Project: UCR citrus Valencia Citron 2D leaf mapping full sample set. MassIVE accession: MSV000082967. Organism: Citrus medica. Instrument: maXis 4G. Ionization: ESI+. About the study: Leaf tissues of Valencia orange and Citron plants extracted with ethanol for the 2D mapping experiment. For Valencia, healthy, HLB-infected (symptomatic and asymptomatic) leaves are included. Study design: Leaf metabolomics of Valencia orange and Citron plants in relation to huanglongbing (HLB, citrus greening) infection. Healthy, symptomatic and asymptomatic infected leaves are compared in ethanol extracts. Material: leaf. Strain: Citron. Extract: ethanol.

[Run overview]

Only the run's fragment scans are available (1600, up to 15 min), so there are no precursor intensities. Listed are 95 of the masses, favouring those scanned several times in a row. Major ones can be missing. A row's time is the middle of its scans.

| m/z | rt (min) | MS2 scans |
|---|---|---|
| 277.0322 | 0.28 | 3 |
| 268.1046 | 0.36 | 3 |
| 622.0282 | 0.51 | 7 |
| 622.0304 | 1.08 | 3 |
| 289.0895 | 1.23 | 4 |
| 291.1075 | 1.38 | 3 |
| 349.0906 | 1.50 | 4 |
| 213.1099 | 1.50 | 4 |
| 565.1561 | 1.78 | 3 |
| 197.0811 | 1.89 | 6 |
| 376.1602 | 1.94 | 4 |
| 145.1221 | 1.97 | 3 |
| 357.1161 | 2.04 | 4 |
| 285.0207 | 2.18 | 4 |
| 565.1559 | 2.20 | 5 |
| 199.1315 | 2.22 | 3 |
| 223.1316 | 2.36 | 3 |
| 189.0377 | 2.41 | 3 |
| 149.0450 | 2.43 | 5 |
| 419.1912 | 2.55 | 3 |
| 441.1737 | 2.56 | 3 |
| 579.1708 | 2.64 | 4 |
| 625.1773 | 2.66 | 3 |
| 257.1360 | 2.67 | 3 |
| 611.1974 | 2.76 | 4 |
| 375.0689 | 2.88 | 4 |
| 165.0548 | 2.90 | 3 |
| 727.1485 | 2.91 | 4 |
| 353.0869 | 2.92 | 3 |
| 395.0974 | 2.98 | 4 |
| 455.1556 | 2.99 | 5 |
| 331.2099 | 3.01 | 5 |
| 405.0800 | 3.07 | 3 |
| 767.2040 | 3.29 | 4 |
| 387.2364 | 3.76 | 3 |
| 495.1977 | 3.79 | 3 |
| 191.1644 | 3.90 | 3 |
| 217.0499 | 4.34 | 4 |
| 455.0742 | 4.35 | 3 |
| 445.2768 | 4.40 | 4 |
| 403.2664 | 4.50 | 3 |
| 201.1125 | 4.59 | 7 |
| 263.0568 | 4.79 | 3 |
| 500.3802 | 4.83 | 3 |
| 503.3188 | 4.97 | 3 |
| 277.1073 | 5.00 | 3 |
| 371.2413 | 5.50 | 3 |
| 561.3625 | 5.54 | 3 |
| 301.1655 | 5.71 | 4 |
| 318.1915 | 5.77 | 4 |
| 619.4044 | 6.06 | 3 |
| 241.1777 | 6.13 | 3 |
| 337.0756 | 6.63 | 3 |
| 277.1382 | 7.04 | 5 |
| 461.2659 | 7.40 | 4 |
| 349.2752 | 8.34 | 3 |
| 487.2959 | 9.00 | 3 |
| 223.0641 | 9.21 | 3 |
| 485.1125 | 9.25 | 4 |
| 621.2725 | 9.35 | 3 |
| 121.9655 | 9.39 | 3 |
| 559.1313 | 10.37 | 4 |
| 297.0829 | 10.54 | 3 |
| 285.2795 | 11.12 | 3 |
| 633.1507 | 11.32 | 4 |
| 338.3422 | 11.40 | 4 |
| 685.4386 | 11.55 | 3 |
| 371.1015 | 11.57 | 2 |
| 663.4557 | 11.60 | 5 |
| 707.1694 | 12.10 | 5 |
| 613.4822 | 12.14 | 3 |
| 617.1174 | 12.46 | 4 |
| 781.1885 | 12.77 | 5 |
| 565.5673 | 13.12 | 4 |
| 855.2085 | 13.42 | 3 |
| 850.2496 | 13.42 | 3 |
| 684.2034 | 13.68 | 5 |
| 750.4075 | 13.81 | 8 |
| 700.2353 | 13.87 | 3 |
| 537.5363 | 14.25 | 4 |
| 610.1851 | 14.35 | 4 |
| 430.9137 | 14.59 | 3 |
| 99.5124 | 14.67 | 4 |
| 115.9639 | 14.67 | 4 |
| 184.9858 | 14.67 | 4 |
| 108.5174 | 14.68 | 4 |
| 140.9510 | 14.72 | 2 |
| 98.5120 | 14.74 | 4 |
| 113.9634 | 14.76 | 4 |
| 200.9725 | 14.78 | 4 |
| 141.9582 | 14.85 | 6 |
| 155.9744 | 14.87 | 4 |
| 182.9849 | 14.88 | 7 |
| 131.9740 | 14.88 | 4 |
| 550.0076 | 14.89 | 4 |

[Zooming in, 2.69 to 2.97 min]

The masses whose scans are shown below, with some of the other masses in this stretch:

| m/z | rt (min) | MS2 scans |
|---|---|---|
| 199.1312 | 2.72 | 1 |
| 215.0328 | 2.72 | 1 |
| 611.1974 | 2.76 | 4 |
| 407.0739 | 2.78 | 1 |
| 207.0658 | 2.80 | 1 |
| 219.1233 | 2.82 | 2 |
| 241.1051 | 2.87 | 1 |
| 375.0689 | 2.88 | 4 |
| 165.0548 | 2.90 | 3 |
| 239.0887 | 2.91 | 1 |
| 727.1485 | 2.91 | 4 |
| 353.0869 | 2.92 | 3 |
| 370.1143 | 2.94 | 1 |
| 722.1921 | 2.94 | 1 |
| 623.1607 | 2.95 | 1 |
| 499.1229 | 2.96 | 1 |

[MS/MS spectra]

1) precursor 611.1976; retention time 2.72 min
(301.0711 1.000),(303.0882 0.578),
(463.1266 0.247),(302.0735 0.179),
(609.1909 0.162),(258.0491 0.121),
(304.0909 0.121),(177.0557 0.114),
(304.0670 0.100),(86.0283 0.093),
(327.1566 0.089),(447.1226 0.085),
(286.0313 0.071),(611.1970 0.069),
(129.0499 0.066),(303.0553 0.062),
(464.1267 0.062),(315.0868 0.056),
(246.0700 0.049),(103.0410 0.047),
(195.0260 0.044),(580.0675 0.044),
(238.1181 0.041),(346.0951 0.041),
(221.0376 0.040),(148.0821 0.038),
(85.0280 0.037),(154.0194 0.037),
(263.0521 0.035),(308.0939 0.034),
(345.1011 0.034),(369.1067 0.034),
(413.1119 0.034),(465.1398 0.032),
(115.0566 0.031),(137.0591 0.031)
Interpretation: Ion formula C28H35O15+; adduct and structure open. This scan alone may not settle the call.

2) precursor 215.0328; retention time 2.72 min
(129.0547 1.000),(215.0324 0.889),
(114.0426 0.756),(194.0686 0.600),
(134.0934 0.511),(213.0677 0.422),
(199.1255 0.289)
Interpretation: Ion formula probably C10H8NaO4+. This ion alone may not settle the call.

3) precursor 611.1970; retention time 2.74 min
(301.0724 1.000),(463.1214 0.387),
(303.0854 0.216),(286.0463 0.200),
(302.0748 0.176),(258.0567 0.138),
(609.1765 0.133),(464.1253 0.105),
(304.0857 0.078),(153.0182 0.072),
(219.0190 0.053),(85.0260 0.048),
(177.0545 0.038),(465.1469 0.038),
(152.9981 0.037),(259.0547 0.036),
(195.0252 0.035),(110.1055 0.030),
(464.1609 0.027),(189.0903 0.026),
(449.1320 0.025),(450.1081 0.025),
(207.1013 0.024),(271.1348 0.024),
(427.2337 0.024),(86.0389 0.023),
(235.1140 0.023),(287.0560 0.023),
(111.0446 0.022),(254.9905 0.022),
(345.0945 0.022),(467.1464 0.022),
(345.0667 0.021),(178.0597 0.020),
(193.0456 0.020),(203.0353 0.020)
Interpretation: Ion formula C28H35O15+; adduct and structure open.

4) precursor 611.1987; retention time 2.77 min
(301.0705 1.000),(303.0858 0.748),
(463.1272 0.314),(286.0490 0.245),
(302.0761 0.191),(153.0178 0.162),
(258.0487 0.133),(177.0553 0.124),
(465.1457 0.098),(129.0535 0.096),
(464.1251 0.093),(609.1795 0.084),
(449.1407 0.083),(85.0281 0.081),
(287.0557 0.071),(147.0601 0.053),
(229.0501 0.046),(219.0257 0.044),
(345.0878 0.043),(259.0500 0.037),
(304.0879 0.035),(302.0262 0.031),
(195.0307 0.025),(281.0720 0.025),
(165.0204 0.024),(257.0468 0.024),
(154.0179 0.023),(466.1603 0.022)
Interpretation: Likely Hesperidin, COc1ccc(C2CC(=O)c3c(O)cc(OC4OC(COC5OC(C)C(O)C(O)C5O)C(O)C(O)C4O)cc3O2)cc1O or a close isomer (C28H34O15, [M+H]+). Class: Flavonoids.
Peak formulas, by exact mass: 85.0281: C4H5O2+; 129.0535: C6H9O3+; 153.0178: C7H5O4+; 177.0553: C10H9O3+; 229.0501: C13H9O4+; 287.0557: C15H11O6+; 301.0705: C16H13O6+; 303.0858: C16H15O6+; 449.1407: C22H25O10+ (loss of C6H10O5)
Ranked candidates for C28H34O15 [M+H]+: Hesperidin, COc1ccc(C2CC(=O)c3c(O)cc(OC4OC(COC5OC(C)C(O)C(O)C5O)C(O)C(O)C4O)cc3O2)cc1O: 0.34; Neohesperidin, COc1ccc(C2CC(=O)c3c(O)cc(OC4OC(CO)C(O)C(O)C4OC4OC(C)C(O)C(O)C4O)cc3O2)cc1O: 0.04; Clematin, COc1cc(C2CC(=O)c3c(O)cc(OC4OC(COC5OC(C)C(O)C(O)C5O)C(O)C(O)C4O)cc3O2)ccc1O: 0.04; COc1ccc(C=CC(=O)c2c(O)cc(OC3OC(CO)C(O)C(O)C3OC3OC(C)C(O)C(O)C3O)cc2O)cc1O: 0.04; not listed: 0.54

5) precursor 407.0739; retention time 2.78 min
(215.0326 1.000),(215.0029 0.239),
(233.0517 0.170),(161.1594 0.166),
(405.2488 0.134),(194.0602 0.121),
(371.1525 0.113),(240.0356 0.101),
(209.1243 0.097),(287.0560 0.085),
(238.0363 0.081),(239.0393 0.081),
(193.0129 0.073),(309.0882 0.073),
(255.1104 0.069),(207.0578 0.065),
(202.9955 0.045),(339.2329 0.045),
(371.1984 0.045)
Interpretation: Ion formula probably C17H20KO9+. This scan alone may not settle the call.

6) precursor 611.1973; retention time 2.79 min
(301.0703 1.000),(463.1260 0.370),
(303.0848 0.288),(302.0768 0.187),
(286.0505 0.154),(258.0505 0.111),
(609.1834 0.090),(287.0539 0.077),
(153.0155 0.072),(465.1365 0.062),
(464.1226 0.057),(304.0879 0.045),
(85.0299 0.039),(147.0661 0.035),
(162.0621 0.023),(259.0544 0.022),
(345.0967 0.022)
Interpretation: Likely Hesperidin, COc1ccc(C2CC(=O)c3c(O)cc(OC4OC(COC5OC(C)C(O)C(O)C5O)C(O)C(O)C4O)cc3O2)cc1O or a close isomer (C28H34O15, [M+H]+). Class: Flavonoids.
Peak formulas, by exact mass: 287.0539: C15H11O6+; 301.0703: C16H13O6+; 303.0848: C16H15O6+; 463.1260: C22H23O11+ (loss of C6H12O4); 465.1365: C22H25O11+ (loss of C6H10O4)
Ranked candidates for C28H34O15 [M+H]+: Hesperidin, COc1ccc(C2CC(=O)c3c(O)cc(OC4OC(COC5OC(C)C(O)C(O)C5O)C(O)C(O)C4O)cc3O2)cc1O: 0.34; Neohesperidin, COc1ccc(C2CC(=O)c3c(O)cc(OC4OC(CO)C(O)C(O)C4OC4OC(C)C(O)C(O)C4O)cc3O2)cc1O: 0.04; Clematin, COc1cc(C2CC(=O)c3c(O)cc(OC4OC(COC5OC(C)C(O)C(O)C5O)C(O)C(O)C4O)cc3O2)ccc1O: 0.04; COc1ccc(C=CC(=O)c2c(O)cc(OC3OC(CO)C(O)C(O)C3OC3OC(C)C(O)C(O)C3O)cc2O)cc1O: 0.04; not listed: 0.54

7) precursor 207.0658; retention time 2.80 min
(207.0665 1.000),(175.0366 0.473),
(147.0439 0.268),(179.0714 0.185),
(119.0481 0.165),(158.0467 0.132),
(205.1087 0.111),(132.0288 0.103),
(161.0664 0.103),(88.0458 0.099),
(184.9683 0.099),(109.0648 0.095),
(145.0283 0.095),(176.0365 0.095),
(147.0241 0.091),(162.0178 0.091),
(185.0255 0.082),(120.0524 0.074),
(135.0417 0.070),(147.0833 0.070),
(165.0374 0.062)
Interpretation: Ion C11H11O4+, likely [M+H]+ of C11H10O4; structure open.

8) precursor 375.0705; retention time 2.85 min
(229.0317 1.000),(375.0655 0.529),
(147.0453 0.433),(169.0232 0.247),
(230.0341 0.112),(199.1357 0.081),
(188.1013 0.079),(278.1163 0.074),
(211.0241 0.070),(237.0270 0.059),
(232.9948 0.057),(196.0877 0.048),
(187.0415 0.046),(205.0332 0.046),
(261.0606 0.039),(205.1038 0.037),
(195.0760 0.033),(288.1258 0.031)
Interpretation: Ion formula probably C16H16NaO9+. This scan alone may not settle the call.
Peak formulas, by exact mass: 205.0332: C7H9O7+ (loss of C9H7NaO2); 211.0241: C9H7O6+ (loss of C7H9NaO3); 375.0655: precursor
Ranked candidates for C16H16O9 [M+Na]+: COC(=O)CC(C(=O)O)C(OC(=O)C=Cc1ccc(O)cc1)C(=O)O: 0.21; not listed: 0.79

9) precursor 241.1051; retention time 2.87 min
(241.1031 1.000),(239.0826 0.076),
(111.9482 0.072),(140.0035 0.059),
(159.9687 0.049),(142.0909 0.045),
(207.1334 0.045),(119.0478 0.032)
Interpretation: Ion formula C10H18NaO5+; adduct and structure open. This ion alone may not settle the call.

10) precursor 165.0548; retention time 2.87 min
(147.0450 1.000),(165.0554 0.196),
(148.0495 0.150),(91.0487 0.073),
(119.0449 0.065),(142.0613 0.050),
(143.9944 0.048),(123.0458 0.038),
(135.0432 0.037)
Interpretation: Ion formula C9H9O3+; adduct and structure open. This scan alone may not settle the call.

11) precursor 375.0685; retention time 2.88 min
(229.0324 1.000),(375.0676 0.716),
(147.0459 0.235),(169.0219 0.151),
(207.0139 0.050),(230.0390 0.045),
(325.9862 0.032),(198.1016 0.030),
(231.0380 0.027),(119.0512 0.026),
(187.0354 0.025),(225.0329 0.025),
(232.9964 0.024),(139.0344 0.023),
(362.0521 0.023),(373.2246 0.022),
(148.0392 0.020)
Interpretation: Ion formula probably C16H16NaO9+. This scan alone may not settle the call.
Peak formulas, by exact mass: 207.0139: C6H7O8+ (loss of C10H9NaO); 375.0676: precursor
Ranked candidates for C16H16O9 [M+Na]+: COC(=O)CC(C(=O)O)C(OC(=O)C=Cc1ccc(O)cc1)C(=O)O: 0.21; not listed: 0.79

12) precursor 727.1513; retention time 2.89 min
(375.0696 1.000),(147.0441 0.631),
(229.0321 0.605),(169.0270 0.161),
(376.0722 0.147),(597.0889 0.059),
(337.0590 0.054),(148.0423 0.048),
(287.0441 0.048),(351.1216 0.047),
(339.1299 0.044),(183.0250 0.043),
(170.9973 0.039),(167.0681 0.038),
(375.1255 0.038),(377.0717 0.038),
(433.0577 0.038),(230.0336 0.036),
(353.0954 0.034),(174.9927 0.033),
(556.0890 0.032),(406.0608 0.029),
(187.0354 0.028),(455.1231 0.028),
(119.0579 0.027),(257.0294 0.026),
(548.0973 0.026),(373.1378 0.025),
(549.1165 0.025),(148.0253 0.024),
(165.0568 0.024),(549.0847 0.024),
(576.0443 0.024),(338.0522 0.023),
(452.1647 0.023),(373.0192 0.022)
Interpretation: Ion formula probably C32H32NaO18+.
Peak formulas, by exact mass: 147.0441: C9H7O2+; 183.0250: C6H8NaO5+; 339.1299: C13H23O10+; 597.0889: C28H21O15+

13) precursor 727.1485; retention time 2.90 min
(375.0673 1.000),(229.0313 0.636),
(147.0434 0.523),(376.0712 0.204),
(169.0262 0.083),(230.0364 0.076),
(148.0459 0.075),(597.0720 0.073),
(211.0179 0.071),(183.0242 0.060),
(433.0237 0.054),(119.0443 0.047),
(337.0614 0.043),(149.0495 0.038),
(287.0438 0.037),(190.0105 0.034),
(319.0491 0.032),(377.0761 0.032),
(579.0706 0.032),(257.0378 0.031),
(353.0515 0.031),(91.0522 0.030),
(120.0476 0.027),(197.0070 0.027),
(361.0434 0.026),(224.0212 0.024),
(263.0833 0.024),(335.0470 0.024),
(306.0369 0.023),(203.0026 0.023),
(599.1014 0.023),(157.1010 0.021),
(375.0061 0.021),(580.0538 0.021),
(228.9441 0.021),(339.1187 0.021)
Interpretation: Ion formula probably C32H32NaO18+.
Peak formulas, by exact mass: 147.0434: C9H7O2+; 169.0262: C9H6NaO2+; 229.0313: C7H10NaO7+

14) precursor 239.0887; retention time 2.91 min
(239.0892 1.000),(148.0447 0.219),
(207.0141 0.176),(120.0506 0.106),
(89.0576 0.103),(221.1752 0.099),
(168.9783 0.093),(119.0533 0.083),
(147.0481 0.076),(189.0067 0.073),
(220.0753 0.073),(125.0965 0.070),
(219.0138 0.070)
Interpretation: Ion formula C10H16NaO5+; adduct and structure open. This ion alone may not settle the call.

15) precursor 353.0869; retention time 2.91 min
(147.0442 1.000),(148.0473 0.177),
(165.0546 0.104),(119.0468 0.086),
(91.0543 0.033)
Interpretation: Ion formula probably C16H17O9+.
Peak formulas, by exact mass: 147.0442: C9H7O2+; 165.0546: C9H9O3+ (loss of C7H8O6)

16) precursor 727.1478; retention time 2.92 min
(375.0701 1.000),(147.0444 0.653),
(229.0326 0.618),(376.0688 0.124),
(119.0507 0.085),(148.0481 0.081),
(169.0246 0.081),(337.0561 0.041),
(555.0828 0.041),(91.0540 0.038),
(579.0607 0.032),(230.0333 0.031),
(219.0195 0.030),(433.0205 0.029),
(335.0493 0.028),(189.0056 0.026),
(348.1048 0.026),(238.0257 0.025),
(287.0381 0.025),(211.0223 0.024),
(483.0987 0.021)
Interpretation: Ion formula probably C32H32NaO18+.
Peak formulas, by exact mass: 147.0444: C9H7O2+; 169.0246: C9H6NaO2+; 337.0561: C15H13O9+

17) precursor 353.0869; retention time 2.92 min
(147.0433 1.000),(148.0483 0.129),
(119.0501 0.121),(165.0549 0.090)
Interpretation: Ion formula probably C16H17O9+.
Peak formulas, by exact mass: 119.0501: C8H7O+; 147.0433: C9H7O2+; 165.0549: C9H9O3+ (loss of C7H8O6)

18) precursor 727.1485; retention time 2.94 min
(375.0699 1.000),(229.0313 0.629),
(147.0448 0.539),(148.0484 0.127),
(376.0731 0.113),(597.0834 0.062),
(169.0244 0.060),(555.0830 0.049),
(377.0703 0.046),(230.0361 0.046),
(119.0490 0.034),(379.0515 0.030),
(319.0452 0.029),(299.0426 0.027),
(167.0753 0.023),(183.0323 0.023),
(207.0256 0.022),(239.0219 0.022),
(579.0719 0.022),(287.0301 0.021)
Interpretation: Ion formula probably C32H32NaO18+.
Peak formulas, by exact mass: 147.0448: C9H7O2+; 169.0244: C9H6NaO2+; 229.0313: C7H10NaO7+

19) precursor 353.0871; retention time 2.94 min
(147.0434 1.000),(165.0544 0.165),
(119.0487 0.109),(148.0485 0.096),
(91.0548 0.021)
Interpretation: Ion formula probably C16H17O9+.
Peak formulas, by exact mass: 119.0487: C8H7O+; 147.0434: C9H7O2+; 165.0544: C9H9O3+ (loss of C7H8O6)

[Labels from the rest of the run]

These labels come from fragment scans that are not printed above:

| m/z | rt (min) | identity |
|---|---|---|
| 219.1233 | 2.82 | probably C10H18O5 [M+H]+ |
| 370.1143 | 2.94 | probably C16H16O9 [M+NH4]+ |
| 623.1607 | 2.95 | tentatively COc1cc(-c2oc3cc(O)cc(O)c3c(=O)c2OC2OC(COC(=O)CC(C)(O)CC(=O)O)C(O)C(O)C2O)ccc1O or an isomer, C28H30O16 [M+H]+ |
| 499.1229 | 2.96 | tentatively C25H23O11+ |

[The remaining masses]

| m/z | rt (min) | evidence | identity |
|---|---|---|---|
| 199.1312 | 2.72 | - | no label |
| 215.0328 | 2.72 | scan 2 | tentatively C10H8NaO4+ |
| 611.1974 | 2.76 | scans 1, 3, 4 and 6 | likely Hesperidin or an isomer, C28H34O15 [M+H]+ |
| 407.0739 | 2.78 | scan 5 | tentatively C17H20KO9+ |
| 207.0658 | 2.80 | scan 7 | probably C11H10O4 [M+H]+ |
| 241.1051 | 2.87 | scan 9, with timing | probably [M+Na]+ of the molecule that gives 219.1233 (C10H18O5) |
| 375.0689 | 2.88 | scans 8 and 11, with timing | probably [M+Na]+ of the molecule that gives 370.1143 (C16H16O9) |
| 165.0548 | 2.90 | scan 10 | probably C9H9O3+ |
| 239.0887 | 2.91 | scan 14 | probably C10H16NaO5+ |
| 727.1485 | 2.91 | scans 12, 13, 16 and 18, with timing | probably [2M+Na]+ of the molecule that gives 370.1143 (C16H16O9) |
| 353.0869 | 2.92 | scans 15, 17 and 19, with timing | probably [M+H]+ of the molecule that gives 370.1143 (C16H16O9) |
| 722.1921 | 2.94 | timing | probably [2M+NH4]+ of the molecule that gives 370.1143 (C16H16O9) |

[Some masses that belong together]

- At 2.82 min, 2 masses probably come from one molecule, C10H18O5: 219.1233 [M+H]+ and 241.1051 [M+Na]+.
- At 2.94 min, 5 masses probably come from one molecule, C16H16O9: 370.1143 [M+NH4]+, 353.0869 [M+H]+, 375.0689 [M+Na]+, 727.1485 [2M+Na]+ and 722.1921 [2M+NH4]+.